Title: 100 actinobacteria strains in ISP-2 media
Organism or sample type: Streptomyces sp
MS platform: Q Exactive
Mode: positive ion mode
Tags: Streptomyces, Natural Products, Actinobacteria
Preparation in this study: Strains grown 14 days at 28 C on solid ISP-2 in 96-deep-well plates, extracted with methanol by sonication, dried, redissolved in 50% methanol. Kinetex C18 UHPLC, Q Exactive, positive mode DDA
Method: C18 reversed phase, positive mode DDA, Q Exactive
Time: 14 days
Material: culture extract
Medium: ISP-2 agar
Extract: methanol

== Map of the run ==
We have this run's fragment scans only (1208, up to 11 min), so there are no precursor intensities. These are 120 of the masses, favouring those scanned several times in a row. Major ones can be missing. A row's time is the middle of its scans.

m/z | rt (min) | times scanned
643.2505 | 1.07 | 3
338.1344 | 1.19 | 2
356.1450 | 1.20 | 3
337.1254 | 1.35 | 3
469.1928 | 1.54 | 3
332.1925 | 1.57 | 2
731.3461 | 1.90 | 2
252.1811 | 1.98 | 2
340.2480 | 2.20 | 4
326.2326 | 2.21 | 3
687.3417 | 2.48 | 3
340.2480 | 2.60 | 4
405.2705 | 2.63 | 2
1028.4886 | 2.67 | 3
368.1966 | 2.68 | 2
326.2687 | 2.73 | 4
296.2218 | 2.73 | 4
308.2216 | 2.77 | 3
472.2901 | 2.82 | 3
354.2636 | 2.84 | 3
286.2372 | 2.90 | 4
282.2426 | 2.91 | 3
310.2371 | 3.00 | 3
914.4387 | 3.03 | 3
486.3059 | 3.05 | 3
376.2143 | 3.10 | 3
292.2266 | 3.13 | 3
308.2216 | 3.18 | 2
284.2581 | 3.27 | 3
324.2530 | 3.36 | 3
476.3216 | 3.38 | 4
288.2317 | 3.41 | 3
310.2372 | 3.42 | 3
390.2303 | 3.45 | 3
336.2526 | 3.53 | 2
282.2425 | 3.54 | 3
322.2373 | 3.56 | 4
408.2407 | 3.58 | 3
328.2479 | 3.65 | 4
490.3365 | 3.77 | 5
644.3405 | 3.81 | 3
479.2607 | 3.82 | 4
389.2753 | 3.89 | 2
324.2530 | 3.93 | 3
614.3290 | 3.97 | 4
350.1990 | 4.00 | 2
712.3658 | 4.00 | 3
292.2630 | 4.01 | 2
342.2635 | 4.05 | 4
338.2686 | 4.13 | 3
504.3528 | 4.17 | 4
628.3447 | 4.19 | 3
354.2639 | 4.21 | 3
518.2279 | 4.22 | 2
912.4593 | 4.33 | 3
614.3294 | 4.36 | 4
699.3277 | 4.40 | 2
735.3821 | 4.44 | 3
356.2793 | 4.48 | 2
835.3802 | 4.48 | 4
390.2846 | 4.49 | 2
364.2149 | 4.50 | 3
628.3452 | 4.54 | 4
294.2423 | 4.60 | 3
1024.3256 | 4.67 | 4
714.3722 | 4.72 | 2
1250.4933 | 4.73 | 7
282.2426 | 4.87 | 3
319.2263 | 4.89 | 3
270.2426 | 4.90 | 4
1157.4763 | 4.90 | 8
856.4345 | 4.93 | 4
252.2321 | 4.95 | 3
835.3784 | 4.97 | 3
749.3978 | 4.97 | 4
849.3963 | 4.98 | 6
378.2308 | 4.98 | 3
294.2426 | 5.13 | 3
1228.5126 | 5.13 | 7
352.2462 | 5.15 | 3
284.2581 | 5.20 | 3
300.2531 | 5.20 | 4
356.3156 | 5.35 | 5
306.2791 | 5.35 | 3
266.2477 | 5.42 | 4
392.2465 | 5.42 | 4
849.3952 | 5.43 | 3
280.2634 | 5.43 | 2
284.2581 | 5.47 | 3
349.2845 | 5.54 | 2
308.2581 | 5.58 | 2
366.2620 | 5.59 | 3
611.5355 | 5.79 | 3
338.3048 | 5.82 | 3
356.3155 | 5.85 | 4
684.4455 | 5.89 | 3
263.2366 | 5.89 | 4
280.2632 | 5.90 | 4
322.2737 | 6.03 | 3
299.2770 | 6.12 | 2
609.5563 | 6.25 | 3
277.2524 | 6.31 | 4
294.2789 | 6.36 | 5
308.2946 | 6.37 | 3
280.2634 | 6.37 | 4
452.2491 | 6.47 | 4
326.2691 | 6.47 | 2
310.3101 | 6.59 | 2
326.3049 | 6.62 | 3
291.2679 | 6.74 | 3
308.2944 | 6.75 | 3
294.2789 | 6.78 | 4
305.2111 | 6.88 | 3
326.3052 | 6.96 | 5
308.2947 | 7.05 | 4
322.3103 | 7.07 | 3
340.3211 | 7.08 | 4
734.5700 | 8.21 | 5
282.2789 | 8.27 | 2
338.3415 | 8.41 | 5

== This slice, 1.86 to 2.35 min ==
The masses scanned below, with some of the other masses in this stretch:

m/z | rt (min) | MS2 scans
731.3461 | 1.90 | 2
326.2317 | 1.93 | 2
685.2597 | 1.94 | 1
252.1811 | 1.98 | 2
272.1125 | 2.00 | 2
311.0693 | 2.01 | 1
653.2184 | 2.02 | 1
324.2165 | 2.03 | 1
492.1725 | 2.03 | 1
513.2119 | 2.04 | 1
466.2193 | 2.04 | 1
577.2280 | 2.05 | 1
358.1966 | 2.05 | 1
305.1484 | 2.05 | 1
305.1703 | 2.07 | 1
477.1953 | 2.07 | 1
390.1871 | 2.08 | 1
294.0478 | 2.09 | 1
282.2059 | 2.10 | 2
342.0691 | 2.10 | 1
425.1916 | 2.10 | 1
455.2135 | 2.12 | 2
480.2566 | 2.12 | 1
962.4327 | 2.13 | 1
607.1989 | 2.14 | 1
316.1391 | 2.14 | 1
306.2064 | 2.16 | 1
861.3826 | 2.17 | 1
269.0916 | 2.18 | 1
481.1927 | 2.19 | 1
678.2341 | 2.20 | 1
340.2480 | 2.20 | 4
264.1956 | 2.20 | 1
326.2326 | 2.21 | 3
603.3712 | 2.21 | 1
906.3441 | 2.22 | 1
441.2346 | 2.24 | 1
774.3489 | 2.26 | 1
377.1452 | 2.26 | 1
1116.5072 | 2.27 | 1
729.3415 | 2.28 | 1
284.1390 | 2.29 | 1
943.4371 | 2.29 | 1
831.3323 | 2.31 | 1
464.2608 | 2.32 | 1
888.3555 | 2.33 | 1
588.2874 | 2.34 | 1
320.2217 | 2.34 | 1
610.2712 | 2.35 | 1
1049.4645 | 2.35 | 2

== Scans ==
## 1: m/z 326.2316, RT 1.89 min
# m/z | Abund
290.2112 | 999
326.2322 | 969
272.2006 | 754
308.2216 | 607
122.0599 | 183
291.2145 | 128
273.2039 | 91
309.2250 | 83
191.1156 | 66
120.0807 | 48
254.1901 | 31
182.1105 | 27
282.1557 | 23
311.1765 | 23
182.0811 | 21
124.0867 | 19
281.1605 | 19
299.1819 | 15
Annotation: C18H32NO4+; most likely C18H31NO4 as [M+H]+. No structure assigned. Estimated probability 0.98.
Annotated peaks: 326.2322: precursor; 308.2216: C18H30NO3+ loss of H2O; 290.2112: C18H28NO2+ loss of 2 H2O; 272.2006: C18H26NO+ loss of 3 H2O; 122.0599: C7H8NO+; 120.0807: C8H10N+

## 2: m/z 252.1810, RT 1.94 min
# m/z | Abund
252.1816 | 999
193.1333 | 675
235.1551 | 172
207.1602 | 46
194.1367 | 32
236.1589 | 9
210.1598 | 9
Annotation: C12H22N5O+; most likely C12H21N5O as [M+H]+. No structure assigned. Estimated probability 0.98.
Annotated peaks: 252.1816: precursor; 235.1551: C12H19N4O+ loss of NH3; 207.1602: C11H19N4+ loss of CH3NO; 193.1333: C11H17N2O+ loss of CH5N3
Chance of each structure for C12H21N5O [M+H]+: Arglecin, CC(C)Cc1ncc(CCCNC(=N)N)[nH]c1=O: 21%; CC(C)C1C(=O)C(CCCNC(=N)N)=NC=C1N: 8%; C=C1NC(CCCN=C(N)N)C(=O)N2CCCC12 (in silico): 3%; not listed: 68%

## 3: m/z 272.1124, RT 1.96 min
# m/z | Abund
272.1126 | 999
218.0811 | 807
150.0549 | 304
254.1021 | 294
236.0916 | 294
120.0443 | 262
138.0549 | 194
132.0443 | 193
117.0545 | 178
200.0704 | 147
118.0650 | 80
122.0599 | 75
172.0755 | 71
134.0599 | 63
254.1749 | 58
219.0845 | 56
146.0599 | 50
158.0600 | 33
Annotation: Tentatively O=C(O)c1ccccc1NCC(O)C(O)C(O)CO (C12H17NO6, [M+H]+). Estimated probability 0.69. Likely class: Benzene and substituted derivatives.
Annotated peaks: 272.1126: precursor; 254.1021: C12H16NO5+ loss of H2O; 236.0916: C12H14NO4+ loss of 2 H2O; 218.0811: C12H12NO3+ loss of 3 H2O; 200.0704: C12H10NO2+; 172.0755: C11H10NO+; 158.0600: C10H8NO+; 150.0549: C8H8NO2+; 146.0599: C9H8NO+; 138.0549: C7H8NO2+; 134.0599: C8H8NO+; 132.0443: C8H6NO+; 122.0599: C7H8NO+; 120.0443: C7H6NO+; 118.0650: C8H8N+; 117.0545: C5H9O3+
Chance of each structure for C12H17NO6 [M+H]+: O=C(O)c1ccccc1NCC(O)C(O)C(O)CO: 69%; not listed: 31%

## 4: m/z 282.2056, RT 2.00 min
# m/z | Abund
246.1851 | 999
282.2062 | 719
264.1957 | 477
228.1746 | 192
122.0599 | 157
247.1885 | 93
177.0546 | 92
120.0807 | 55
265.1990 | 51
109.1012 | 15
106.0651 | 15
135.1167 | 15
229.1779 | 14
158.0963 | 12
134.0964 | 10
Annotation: C16H28NO3+; most likely C16H27NO3 as [M+H]+. No structure assigned. Estimated probability 0.98.
Annotated peaks: 282.2062: precursor; 264.1957: C16H26NO2+ loss of H2O; 246.1851: C16H24NO+ loss of 2 H2O; 228.1746: C16H22N+ loss of 3 H2O; 122.0599: C7H8NO+; 120.0807: C8H10N+

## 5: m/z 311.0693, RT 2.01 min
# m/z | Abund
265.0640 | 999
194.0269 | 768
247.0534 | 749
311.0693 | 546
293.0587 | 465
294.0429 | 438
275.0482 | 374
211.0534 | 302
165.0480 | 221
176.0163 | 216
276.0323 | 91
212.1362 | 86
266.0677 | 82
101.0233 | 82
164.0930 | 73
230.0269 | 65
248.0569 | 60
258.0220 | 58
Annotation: C13H15N2O5S+; most likely C13H14N2O5S as [M+H]+. No structure assigned. Estimated probability 0.98.
Annotated peaks: 311.0693: precursor; 294.0429: C13H12NO5S+ loss of NH3; 293.0587: C13H13N2O4S+ loss of H2O; 276.0323: C13H10NO4S+ loss of H2O + NH3; 275.0482: C13H11N2O3S+ loss of 2 H2O; 265.0640: C12H13N2O3S+ loss of CH2O2; 258.0220: C13H8NO3S+ loss of 2 H2O + NH3; 247.0534: C12H11N2O2S+ loss of CH2O2 + H2O; 230.0269: C12H8NO2S+; 211.0534: C9H11N2O2S+; 194.0269: C9H8NO2S+; 176.0163: C9H6NOS+; 165.0480: C8H9N2S+; 101.0233: C4H5O3+

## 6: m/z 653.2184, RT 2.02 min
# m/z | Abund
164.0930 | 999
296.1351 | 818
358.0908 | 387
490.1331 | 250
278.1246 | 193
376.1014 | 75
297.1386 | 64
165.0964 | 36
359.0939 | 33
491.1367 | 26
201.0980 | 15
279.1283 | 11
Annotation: [M+H]+ of C24H33N10O10P; a weak lead is CN(C)c1ncnc2c1ncn2C1OC(COP(=O)(O)OCC2OC(n3cnc4c(N(C)C)ncnc43)C(O)C2O)C(O)C1O or something close to it. Estimated probability 0.50. Likely class: Purine nucleotides.
Annotated peaks: 164.0930: C7H10N5+
Chance of each structure for C24H33N10O10P [M+H]+: CN(C)c1ncnc2c1ncn2C1OC(COP(=O)(O)OCC2OC(n3cnc4c(N(C)C)ncnc43)C(O)C2O)C(O)C1O: 35%; CN(C)c1ncnc2c1ncn2C1OC(COP(=O)(O)OC2C(CO)OC(n3cnc4c(N(C)C)ncnc43)C2O)C(O)C1O (in silico): 5%; CN(C)c1ncnc2c1ncn2C1OC(COP(=O)(O)OC2C(O)C(CO)OC2n2cnc3c(N(C)C)ncnc32)C(O)C1O (in silico): 5%; not listed: 55%

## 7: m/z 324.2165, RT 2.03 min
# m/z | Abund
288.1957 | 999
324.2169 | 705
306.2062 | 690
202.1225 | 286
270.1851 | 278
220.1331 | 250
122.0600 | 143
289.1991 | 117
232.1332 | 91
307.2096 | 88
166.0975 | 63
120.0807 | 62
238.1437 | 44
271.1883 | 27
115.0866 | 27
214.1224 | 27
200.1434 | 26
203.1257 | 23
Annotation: Ion formula C18H30NO4+; adduct and structure open. Estimated probability 0.95.
Annotated peaks: 324.2169: precursor; 306.2062: C18H28NO3+ loss of H2O; 288.1957: C18H26NO2+ loss of 2 H2O; 270.1851: C18H24NO+ loss of 3 H2O; 238.1437: C13H20NO3+ loss of C5H10O; 220.1331: C13H18NO2+; 122.0600: C7H8NO+; 120.0807: C8H10N+

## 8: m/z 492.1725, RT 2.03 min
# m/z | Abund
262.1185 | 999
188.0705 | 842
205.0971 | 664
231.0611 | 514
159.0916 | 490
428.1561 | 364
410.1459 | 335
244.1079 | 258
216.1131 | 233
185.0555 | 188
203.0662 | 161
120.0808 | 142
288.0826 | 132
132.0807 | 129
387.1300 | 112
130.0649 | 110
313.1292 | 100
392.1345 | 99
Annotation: C21H26N5O9+; most likely C21H25N5O9 as [M+H]+. No structure assigned. Estimated probability 0.99. Likely class: Polypeptides.
Annotated peaks: 428.1561: C20H22N5O6+ loss of CH2O2 + H2O; 387.1300: C18H19N4O6+; 288.0826: C10H14N3O7+; 262.1185: C13H16N3O3+; 244.1079: C13H14N3O2+; 231.0611: C8H11N2O6+; 216.1131: C12H14N3O+; 205.0971: C11H13N2O2+; 203.0662: C7H11N2O5+; 188.0705: C11H10NO2+; 185.0555: C7H9N2O4+; 159.0916: C10H11N2+; 132.0807: C9H10N+; 130.0649: C9H8N+; 120.0808: C8H10N+
Chance of each structure for C21H25N5O9 [M+H]+: NC(CC(=O)O)C(=O)NC(CC(=O)O)C(=O)NCC(=O)NC(Cc1c[nH]c2ccccc12)C(=O)O (in silico): 19%; O=CNC(CC(=O)O)C(=O)NC(CO)C(=O)NCC(=O)NC(Cc1c[nH]c2ccccc12)C(=O)O (in silico): 3%; not listed: 78%

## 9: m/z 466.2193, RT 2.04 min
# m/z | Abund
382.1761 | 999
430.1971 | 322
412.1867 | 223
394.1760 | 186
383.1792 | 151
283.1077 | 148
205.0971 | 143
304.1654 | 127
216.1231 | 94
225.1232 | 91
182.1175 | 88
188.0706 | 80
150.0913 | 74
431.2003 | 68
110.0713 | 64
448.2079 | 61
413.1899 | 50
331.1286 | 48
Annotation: C22H32N3O8+; most likely C22H31N3O8 as [M+H]+. No structure assigned. Estimated probability 0.80.
Annotated peaks: 448.2079: C22H30N3O7+ loss of H2O; 430.1971: C22H28N3O6+ loss of 2 H2O; 412.1867: C22H26N3O5+ loss of 3 H2O; 394.1760: C22H24N3O4+; 382.1761: C21H24N3O4+; 331.1286: C17H19N2O5+; 304.1654: C16H22N3O3+; 225.1232: C11H17N2O3+; 216.1231: C10H18NO4+; 205.0971: C11H13N2O2+; 188.0706: C11H10NO2+; 182.1175: C10H16NO2+; 150.0913: C9H12NO+; 110.0713: C5H8N3+

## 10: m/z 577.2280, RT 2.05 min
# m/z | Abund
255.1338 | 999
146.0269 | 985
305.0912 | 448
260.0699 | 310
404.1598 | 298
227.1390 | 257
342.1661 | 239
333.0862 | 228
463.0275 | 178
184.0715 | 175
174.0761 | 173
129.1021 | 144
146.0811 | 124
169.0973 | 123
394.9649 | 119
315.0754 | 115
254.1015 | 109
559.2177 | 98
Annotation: Low-mass fragments fit 169.0973 C8H13N2O2+, 146.0811 C6H12NO3+.

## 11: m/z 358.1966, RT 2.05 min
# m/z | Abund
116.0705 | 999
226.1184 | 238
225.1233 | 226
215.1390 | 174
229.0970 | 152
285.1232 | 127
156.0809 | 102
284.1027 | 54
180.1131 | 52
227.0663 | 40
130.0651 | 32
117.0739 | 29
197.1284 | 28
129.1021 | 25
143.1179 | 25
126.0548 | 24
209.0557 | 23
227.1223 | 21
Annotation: C16H28N3O6+; most likely C16H27N3O6 as [M+H]+. No structure assigned. Estimated probability 0.95. Likely class: Carboxylic acids and derivatives.
Annotated peaks: 229.0970: C13H13N2O2+; 226.1184: C10H16N3O3+; 225.1233: C11H17N2O3+; 215.1390: C10H19N2O3+; 180.1131: C9H14N3O+; 156.0809: C11H10N+; 116.0705: C5H10NO2+
Chance of each structure for C16H27N3O6 [M+H]+: Glu-Ile-Pro, CCC(C)C(NC(=O)C(N)CCC(=O)O)C(=O)N1CCCC1C(=O)O: 5%; Glu-Leu-Pro, CC(C)CC(NC(=O)C(N)CCC(=O)O)C(=O)N1CCCC1C(=O)O: 5%; not listed: 90%

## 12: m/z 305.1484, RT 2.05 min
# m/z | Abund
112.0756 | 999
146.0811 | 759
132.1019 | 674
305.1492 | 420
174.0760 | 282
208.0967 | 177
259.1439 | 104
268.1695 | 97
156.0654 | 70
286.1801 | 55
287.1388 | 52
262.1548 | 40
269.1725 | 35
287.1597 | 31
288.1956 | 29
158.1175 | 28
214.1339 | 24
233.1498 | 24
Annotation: Best ion formula, uncertain: C16H21N2O4+. May be an in-source fragment. Estimated probability 0.88.
Annotated peaks: 305.1492: precursor; 287.1388: C16H19N2O3+ loss of H2O; 259.1439: C15H19N2O2+ loss of CH2O2; 208.0967: C11H14NO3+ loss of C5H7NO; 174.0760: C7H12NO4+; 156.0654: C7H10NO3+; 146.0811: C6H12NO3+; 132.1019: C6H14NO2+; 112.0756: C6H10NO+

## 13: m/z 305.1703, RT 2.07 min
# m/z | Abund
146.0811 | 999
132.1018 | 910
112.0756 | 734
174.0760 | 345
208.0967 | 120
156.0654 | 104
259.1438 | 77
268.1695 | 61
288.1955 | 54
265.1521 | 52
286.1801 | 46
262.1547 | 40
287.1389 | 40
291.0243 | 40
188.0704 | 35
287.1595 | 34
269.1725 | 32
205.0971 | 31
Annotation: C13H25N2O6+; most likely C13H24N2O6 as [M+H]+. No structure assigned. Estimated probability 0.80. Likely class: Carboxylic acids and derivatives.
Annotated peaks: 208.0967: C11H14NO3+; 174.0760: C7H12NO4+; 156.0654: C7H10NO3+; 146.0811: C6H12NO3+; 132.1018: C6H14NO2+; 112.0756: C6H10NO+

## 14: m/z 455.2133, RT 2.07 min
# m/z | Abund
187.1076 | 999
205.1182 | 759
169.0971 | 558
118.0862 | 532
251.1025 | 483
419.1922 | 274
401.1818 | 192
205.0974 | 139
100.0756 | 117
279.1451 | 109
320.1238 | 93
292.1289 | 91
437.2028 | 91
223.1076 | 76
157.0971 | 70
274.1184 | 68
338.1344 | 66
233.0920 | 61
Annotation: C20H31N4O8+; most likely C20H30N4O8 as [M+H]+. No structure assigned. Estimated probability 0.86.
Annotated peaks: 437.2028: C20H29N4O7+ loss of H2O; 419.1922: C20H27N4O6+ loss of 2 H2O; 401.1818: C20H25N4O5+ loss of 3 H2O; 338.1344: C15H20N3O6+; 320.1238: C15H18N3O5+; 292.1289: C14H18N3O4+; 274.1184: C14H16N3O3+; 251.1025: C12H15N2O4+; 233.0920: C12H13N2O3+; 223.1076: C11H15N2O3+; 205.1182: C8H17N2O4+; 205.0974: C11H13N2O2+; 187.1076: C8H15N2O3+; 169.0971: C8H13N2O2+; 157.0971: C7H13N2O2+; 118.0862: C5H12NO2+; 100.0756: C5H10NO+

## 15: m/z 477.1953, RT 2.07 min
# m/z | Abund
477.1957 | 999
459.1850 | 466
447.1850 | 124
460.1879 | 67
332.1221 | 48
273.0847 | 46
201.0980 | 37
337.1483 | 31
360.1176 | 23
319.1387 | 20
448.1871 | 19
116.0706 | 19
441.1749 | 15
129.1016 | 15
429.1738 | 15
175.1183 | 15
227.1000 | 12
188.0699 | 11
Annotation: Comes out with scan 14, and together they fit one molecule, C20H30N4O8, as [M+H]+ there and [M+Na]+ here. That would make the ion C20H30N4NaO8+.
Annotated peaks: 477.1957: precursor; 459.1850: C20H28N4NaO7+ loss of H2O; 447.1850: C19H28N4NaO7+ loss of CH2O; 337.1483: C13H22N4NaO5+; 332.1221: C14H19N3NaO5+; 273.0847: C12H14N2NaO4+; 201.0980: C7H13N4O3+; 116.0706: C5H10NO2+

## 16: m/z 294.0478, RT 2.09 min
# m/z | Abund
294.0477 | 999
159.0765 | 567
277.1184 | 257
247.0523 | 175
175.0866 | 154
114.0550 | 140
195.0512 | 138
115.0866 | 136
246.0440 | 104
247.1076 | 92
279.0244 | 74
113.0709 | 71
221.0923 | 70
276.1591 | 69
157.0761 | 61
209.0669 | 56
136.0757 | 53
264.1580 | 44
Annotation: Neutral losses: CH4S to 246.0440. Low-mass fragments fit 159.0765 C6H11N2O3+, 115.0866 C5H11N2O+, 114.0550 C5H8NO2+, 113.0709 C5H9N2O+.

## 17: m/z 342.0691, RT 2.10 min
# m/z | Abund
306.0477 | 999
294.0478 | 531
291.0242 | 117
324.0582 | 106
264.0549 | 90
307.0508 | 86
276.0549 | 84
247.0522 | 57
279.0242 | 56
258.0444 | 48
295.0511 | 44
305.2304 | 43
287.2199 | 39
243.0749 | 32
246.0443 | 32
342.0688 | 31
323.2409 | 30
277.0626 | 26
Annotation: Neutral losses: H2O to 324.0582, 2 H2O to 306.0477.

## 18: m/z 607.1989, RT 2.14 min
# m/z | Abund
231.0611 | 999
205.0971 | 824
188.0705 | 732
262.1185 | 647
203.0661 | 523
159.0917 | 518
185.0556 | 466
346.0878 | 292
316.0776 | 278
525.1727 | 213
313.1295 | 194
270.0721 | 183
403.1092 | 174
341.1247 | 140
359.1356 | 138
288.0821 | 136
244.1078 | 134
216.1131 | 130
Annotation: Low-mass fragments fit 159.0917 C10H11N2+. Commonly read as 159.0917 (tryptophan immonium), though other structures fit.

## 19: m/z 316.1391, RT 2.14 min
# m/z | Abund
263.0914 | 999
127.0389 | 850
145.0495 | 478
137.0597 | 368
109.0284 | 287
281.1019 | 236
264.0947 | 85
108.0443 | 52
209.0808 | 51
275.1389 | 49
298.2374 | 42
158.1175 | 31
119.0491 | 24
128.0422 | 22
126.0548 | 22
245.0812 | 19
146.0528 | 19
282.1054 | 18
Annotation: C14H22NO7+; most likely C14H18O7 as [M+NH4]+. No structure assigned. Estimated probability 0.99. Likely class: Organooxygen compounds.
Annotated peaks: 281.1019: C14H17O6+ loss of H2O + NH3; 263.0914: C14H15O5+ loss of 2 H2O + NH3; 209.0808: C11H13O4+; 145.0495: C6H9O4+; 137.0597: C8H9O2+; 127.0389: C6H7O3+; 109.0284: C6H5O2+
Chance of each structure for C14H18O7 [M+NH4]+: O=C(Cc1ccccc1)OCC1OC(O)C(O)C(O)C1O (in silico): 20%; O=CC(O)C(O)C(O)C(O)COC(=O)Cc1ccccc1: 11%; not listed: 69%

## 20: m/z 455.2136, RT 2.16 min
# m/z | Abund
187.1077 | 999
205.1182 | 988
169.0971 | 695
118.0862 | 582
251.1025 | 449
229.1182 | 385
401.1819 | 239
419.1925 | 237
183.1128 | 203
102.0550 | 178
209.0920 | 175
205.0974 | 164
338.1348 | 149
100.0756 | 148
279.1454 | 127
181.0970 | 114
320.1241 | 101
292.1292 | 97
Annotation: C20H31N4O8+; most likely C20H30N4O8 as [M+H]+. No structure assigned. Estimated probability 0.84.
Annotated peaks: 419.1925: C20H27N4O6+ loss of 2 H2O; 401.1819: C20H25N4O5+ loss of 3 H2O; 338.1348: C15H20N3O6+; 320.1241: C15H18N3O5+; 292.1292: C14H18N3O4+; 251.1025: C12H15N2O4+; 229.1182: C10H17N2O4+; 209.0920: C10H13N2O3+; 205.1182: C8H17N2O4+; 205.0974: C11H13N2O2+; 187.1077: C8H15N2O3+; 183.1128: C9H15N2O2+; 181.0970: C9H13N2O2+; 169.0971: C8H13N2O2+; 118.0862: C5H12NO2+; 102.0550: C4H8NO2+; 100.0756: C5H10NO+

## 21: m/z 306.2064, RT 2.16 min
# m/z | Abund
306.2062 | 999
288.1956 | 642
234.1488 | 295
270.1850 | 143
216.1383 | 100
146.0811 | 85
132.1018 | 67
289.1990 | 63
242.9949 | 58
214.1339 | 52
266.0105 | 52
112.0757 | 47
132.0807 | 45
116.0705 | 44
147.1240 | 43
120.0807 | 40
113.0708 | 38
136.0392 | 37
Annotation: C18H28NO3+; most likely C18H27NO3 as [M+H]+. No structure assigned. Estimated probability 0.88.
Annotated peaks: 306.2062: precursor; 288.1956: C18H26NO2+ loss of H2O; 270.1850: C18H24NO+ loss of 2 H2O; 234.1488: C14H20NO2+ loss of C4H8O; 216.1383: C14H18NO+ loss of C4H10O2; 146.0811: C6H12NO3+; 136.0392: C7H6NO2+; 132.1018: C6H14NO2+; 132.0807: C9H10N+; 120.0807: C8H10N+; 116.0705: C5H10NO2+; 112.0757: C6H10NO+
Chance of each structure for C18H27NO3 [M+H]+: CCCCCC(O)C=CCNC(Cc1ccccc1)C(=O)O: 20%; not listed: 80%

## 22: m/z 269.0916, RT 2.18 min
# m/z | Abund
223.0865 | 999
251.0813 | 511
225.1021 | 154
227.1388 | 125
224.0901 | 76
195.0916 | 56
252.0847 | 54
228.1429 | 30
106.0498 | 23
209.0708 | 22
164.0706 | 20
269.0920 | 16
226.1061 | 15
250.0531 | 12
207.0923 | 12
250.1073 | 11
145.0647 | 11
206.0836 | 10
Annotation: C15H13N2O3+; most likely C15H12N2O3 as [M+H]+. No structure assigned. Estimated probability 0.91.
Annotated peaks: 269.0920: precursor; 251.0813: C15H11N2O2+ loss of H2O; 225.1021: C14H13N2O+ loss of CO2; 223.0865: C14H11N2O+ loss of CH2O2; 195.0916: C13H11N2+ loss of C2H2O3

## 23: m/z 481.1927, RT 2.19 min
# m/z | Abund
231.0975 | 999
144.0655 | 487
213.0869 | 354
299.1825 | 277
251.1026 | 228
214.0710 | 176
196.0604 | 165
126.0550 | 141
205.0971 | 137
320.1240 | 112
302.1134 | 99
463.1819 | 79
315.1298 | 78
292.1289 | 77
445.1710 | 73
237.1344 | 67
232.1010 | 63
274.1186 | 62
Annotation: Low-mass fragments fit 144.0655 C6H10NO3+. Candidate ion formulas, none certain: C21H29N4O9+ 0.26.

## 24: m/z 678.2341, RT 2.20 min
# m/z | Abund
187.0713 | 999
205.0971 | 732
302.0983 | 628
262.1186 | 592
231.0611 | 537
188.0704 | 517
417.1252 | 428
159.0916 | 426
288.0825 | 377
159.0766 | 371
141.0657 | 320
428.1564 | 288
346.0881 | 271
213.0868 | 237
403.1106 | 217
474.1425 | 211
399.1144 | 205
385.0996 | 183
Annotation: Low-mass fragments fit 159.0916 C10H11N2+, 159.0766 C6H11N2O3+, 141.0657 C6H9N2O2+. Commonly read as 159.0916 (tryptophan immonium), though other structures fit. Candidate ion formulas, none certain: C27H40N3O17+ 0.38.

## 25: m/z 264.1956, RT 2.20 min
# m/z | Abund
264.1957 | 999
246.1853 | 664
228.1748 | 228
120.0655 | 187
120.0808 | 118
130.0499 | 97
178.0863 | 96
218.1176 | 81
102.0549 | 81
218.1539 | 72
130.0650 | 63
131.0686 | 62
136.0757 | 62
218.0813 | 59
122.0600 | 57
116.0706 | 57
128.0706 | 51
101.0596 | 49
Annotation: Ion formula C16H26NO2+; adduct and structure open. Estimated probability 0.97.
Annotated peaks: 264.1957: precursor; 246.1853: C16H24NO+ loss of H2O; 228.1748: C16H22N+ loss of 2 H2O; 218.1539: C14H20NO+ loss of C2H6O; 178.0863: C10H12NO2+ loss of C6H14; 136.0757: C8H10NO+; 130.0650: C9H8N+; 128.0706: C6H10NO2+; 122.0600: C7H8NO+; 120.0808: C8H10N+; 116.0706: C5H10NO2+; 102.0549: C4H8NO2+; 101.0596: C5H9O2+

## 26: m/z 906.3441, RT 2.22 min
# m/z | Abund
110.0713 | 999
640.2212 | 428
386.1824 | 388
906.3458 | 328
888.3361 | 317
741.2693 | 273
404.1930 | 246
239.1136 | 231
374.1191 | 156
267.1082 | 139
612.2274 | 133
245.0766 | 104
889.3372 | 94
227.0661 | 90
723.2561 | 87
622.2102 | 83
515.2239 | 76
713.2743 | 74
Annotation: C38H52N9O17+; most likely C38H51N9O17 as [M+H]+. No structure assigned. Estimated probability 0.82.
Annotated peaks: 906.3458: precursor; 888.3361: C38H50N9O16+ loss of H2O; 723.2561: C29H39N8O14+; 245.0766: C9H13N2O6+; 227.0661: C9H11N2O5+; 110.0713: C5H8N3+

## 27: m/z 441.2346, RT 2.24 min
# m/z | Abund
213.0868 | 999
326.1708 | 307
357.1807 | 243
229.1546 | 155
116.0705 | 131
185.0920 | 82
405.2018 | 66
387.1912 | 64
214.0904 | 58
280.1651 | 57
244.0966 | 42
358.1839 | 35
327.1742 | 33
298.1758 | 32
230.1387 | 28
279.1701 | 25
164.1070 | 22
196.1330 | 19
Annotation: C20H33N4O7+; most likely C20H32N4O7 as [M+H]+. No structure assigned. Estimated probability 0.71.
Annotated peaks: 326.1708: C15H24N3O5+; 280.1651: C14H22N3O3+; 229.1546: C11H21N2O3+; 213.0868: C9H13N2O4+; 185.0920: C8H13N2O3+; 116.0705: C5H10NO2+

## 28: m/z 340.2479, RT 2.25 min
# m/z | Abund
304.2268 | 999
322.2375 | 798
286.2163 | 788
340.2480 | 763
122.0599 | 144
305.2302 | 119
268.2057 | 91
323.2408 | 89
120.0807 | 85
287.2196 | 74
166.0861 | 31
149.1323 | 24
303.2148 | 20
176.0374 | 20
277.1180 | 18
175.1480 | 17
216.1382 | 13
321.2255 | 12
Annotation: C19H34NO4+; most likely C19H33NO4 as [M+H]+. No structure assigned. Estimated probability 0.98.
Annotated peaks: 340.2480: precursor; 322.2375: C19H32NO3+ loss of H2O; 304.2268: C19H30NO2+ loss of 2 H2O; 286.2163: C19H28NO+ loss of 3 H2O; 268.2057: C19H26N+; 122.0599: C7H8NO+; 120.0807: C8H10N+

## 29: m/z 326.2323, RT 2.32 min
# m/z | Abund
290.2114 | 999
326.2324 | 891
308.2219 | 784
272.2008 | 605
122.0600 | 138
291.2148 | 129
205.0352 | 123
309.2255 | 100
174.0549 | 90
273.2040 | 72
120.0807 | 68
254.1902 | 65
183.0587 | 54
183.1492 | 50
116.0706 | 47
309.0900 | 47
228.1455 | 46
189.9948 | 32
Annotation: C18H32NO4+; most likely C18H31NO4 as [M+H]+. No structure assigned. Estimated probability 0.97.
Annotated peaks: 326.2324: precursor; 308.2219: C18H30NO3+ loss of H2O; 290.2114: C18H28NO2+ loss of 2 H2O; 272.2008: C18H26NO+ loss of 3 H2O; 254.1902: C18H24N+; 122.0600: C7H8NO+; 120.0807: C8H10N+; 116.0706: C5H10NO2+

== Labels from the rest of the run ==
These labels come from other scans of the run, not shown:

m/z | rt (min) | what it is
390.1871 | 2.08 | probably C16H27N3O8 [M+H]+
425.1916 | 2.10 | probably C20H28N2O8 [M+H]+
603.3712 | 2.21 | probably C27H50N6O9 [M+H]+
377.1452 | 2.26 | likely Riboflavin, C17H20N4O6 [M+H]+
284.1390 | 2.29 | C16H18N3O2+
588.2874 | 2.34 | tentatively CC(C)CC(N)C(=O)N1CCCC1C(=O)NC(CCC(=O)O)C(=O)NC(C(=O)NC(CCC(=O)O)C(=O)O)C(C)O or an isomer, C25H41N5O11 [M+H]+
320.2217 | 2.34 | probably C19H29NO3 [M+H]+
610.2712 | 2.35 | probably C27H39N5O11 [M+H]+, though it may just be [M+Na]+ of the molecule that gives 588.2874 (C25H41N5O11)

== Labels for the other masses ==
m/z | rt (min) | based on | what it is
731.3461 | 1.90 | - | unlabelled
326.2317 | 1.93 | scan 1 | probably C18H31NO4 [M+H]+
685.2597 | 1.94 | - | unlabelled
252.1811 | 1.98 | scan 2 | probably C12H21N5O [M+H]+
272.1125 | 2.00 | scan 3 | tentatively O=C(O)c1ccccc1NCC(O)C(O)C(O)CO, C12H17NO6 [M+H]+
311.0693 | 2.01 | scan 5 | probably C13H14N2O5S [M+H]+
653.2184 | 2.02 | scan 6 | tentatively CN(C)c1ncnc2c1ncn2C1OC(COP(=O)(O)OCC2OC(n3cnc4c(N(C)C)ncnc43)C(O)C2O)C(O)C1O or an isomer, C24H33N10O10P [M+H]+
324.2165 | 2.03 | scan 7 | C18H30NO4+
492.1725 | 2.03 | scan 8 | probably C21H25N5O9 [M+H]+
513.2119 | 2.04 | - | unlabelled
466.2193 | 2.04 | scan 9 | probably C22H31N3O8 [M+H]+
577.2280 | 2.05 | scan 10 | unlabelled
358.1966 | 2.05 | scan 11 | probably C16H27N3O6 [M+H]+
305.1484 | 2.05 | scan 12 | tentatively C16H21N2O4+
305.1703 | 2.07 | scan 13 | probably C13H24N2O6 [M+H]+
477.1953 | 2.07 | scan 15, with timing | probably [M+Na]+ of the molecule that gives 455.2135 (C20H30N4O8)
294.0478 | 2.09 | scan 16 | unlabelled
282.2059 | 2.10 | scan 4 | probably C16H27NO3 [M+H]+
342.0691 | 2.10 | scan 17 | unlabelled
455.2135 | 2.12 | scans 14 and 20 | probably C20H30N4O8 [M+H]+
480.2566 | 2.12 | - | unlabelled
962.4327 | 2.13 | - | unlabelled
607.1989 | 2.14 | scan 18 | unlabelled
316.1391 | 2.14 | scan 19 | probably C14H18O7 [M+NH4]+
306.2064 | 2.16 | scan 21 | probably C18H27NO3 [M+H]+
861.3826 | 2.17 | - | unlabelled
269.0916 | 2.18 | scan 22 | probably C15H12N2O3 [M+H]+
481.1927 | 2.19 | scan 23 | unlabelled
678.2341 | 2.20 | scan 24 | unlabelled
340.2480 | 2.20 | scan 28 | probably C19H33NO4 [M+H]+
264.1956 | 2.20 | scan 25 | C16H26NO2+
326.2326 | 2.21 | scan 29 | probably C18H31NO4 [M+H]+
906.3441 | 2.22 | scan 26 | probably C38H51N9O17 [M+H]+
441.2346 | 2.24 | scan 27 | probably C20H32N4O7 [M+H]+
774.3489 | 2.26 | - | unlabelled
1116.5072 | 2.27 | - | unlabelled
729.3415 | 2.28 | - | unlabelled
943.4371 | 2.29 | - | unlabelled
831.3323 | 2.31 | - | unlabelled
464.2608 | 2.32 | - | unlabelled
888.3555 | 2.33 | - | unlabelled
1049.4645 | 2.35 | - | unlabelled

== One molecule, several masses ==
- At 2.12 min, 2 masses probably come from one molecule, C20H30N4O8: 455.2135 [M+H]+ and 477.1953 [M+Na]+.